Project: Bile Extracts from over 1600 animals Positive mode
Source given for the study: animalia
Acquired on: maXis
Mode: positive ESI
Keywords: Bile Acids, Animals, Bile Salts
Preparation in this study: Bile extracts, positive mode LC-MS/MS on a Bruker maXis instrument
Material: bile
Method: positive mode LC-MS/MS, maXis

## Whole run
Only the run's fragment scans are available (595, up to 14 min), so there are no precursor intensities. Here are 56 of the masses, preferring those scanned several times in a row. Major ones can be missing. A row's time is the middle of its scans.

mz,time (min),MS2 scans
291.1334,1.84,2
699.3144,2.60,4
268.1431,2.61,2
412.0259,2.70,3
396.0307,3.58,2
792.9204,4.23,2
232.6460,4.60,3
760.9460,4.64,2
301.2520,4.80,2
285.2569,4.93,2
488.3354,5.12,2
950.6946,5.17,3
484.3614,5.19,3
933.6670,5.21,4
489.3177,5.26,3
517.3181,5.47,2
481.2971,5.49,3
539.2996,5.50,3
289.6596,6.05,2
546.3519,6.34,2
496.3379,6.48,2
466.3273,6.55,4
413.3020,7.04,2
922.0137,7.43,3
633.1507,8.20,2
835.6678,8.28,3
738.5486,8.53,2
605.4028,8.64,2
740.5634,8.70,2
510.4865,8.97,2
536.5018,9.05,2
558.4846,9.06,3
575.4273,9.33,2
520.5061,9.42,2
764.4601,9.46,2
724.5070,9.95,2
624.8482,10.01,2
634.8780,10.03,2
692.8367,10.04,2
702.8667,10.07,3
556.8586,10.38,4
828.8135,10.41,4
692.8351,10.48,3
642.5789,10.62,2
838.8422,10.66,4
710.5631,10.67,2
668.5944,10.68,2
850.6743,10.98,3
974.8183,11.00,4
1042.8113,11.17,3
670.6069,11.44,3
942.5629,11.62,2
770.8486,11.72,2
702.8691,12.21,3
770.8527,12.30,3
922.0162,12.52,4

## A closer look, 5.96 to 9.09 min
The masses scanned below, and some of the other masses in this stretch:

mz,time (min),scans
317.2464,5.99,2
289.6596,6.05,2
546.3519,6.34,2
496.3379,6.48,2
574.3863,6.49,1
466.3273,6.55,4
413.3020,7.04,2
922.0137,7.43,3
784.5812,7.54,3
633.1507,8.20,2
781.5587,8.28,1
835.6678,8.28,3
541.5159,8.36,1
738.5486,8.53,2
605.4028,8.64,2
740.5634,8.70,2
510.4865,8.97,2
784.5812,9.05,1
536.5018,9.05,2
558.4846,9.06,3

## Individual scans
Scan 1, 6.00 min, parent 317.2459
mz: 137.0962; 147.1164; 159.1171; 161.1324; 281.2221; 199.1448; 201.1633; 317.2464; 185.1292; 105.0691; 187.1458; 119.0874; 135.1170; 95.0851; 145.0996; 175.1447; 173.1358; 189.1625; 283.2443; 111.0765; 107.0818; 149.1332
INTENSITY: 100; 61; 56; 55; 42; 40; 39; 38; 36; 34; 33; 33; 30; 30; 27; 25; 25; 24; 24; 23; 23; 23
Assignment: The ion is C21H33O2+. Confidence 1.00.
Chance of each structure for C21H32O2 [M+H]+:
11% 5beta-pregnan-3,20-dione, CC(=O)C1CCC2C3CCC4CC(=O)CCC4(C)C3CCC12C
7% C=CC1(C)CCC=C2C1CCC1C(C)(C(=O)OC)CCCC21C
3% CC(=O)C1CCC2C3CCC4CC(=O)CCCC4C3CCC12C
79% none of these
Assigned peaks:
95.0851 C7H11+
105.0691 C8H9+
135.1170 C10H15+
137.0962 C9H13O+
145.0996 C11H13+
147.1164 C11H15+
149.1332 C11H17+
159.1171 C12H15+
161.1324 C12H17+
187.1458 C14H19+
189.1625 C14H21+
201.1633 C15H21+
317.2464 C21H33O2+ (precursor)

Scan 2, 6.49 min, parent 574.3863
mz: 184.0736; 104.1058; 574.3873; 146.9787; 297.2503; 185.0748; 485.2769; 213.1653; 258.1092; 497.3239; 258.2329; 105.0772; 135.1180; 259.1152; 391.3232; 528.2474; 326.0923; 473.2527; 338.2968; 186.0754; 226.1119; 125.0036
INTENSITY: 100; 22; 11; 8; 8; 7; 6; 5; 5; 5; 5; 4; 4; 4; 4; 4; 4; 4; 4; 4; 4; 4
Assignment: C30H57NO7P+; most likely C30H56NO7P as [M+H]+. No structure assigned. Confidence 0.92.
Assigned peaks:
104.1058 C5H14NO+
574.3873 C30H57NO7P+ (precursor)

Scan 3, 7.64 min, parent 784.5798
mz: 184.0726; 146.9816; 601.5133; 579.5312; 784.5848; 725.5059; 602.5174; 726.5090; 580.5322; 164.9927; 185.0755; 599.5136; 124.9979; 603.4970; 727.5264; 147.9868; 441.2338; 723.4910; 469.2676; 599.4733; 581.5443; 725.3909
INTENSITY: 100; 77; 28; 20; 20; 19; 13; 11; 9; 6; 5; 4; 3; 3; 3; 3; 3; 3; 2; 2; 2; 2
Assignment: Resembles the [M+Na]+ spectrum of PC 36:1 (m/z 810.5983); the precursor differs by -C2H2. So [M+Na]+ of C42H84NO8P. The formula is firmer than the structure.
Assigned peaks:
146.9816 C2H5NaO4P+
469.2676 C23H43NaO6P+
725.5059 C39H75NaO8P+ loss of C3H9N
784.5848 C42H84NNaO8P+ (precursor)

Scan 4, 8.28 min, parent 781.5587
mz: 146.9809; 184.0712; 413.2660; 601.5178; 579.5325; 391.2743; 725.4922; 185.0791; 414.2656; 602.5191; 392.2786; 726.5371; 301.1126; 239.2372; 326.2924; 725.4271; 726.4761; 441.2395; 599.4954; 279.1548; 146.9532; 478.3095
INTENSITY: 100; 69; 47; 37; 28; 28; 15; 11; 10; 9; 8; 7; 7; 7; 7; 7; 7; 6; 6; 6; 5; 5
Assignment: Best ion formula, uncertain: C44H79NO8P+. The selected precursor is its M+1 isotope peak. Confidence 0.88.

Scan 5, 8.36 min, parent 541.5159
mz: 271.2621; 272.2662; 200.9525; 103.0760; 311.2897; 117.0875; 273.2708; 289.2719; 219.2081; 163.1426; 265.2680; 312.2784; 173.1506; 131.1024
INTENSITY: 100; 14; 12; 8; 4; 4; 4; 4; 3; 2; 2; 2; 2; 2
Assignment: The ion is C34H69O4+. Confidence 0.94.
Assigned peaks:
103.0760 C5H11O2+
271.2621 C17H35O2+

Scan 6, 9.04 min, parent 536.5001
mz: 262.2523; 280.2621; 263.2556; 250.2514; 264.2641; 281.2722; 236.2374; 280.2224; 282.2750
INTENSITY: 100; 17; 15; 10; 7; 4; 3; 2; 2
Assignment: C34H66NO3+; most likely C34H65NO3 as [M+H]+. No structure assigned. Confidence 0.99.
Assigned peaks:
250.2514 C17H32N+
262.2523 C18H32N+
280.2621 C18H34NO+

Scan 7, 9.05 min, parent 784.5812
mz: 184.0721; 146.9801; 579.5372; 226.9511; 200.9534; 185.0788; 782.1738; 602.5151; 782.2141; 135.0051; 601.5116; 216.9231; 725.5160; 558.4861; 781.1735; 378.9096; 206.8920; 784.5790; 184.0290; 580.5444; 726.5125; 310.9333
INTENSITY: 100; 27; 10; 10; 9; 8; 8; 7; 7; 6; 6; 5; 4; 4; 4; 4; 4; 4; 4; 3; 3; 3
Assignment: C44H83NO8P+; most likely C44H82NO8P as [M+H]+. No structure assigned. Confidence 0.80.
Assigned peaks:
184.0721 C5H15NO4P+
185.0788 C9H13O4+
558.4861 C36H64NO3+
602.5151 C38H68NO4+
784.5790 C44H83NO8P+ (precursor)

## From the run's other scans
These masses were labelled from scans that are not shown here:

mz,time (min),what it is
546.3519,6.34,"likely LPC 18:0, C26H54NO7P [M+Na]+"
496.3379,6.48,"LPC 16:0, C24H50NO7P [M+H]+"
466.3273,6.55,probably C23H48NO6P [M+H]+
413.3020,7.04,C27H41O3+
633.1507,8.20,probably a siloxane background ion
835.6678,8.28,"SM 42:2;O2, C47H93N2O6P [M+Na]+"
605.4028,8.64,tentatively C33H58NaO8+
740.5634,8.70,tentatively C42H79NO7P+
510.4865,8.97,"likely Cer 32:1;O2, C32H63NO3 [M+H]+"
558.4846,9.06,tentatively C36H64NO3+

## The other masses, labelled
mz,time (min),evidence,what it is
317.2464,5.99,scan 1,C21H33O2+
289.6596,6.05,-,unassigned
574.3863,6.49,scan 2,probably C30H56NO7P [M+H]+
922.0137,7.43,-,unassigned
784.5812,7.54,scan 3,probably C42H84NO8P [M+Na]+
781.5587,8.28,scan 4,perhaps an isotope peak of C44H79NO8P+
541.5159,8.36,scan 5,C34H69O4+
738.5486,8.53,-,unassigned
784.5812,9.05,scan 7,probably C44H82NO8P [M+H]+
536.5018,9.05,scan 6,probably C34H65NO3 [M+H]+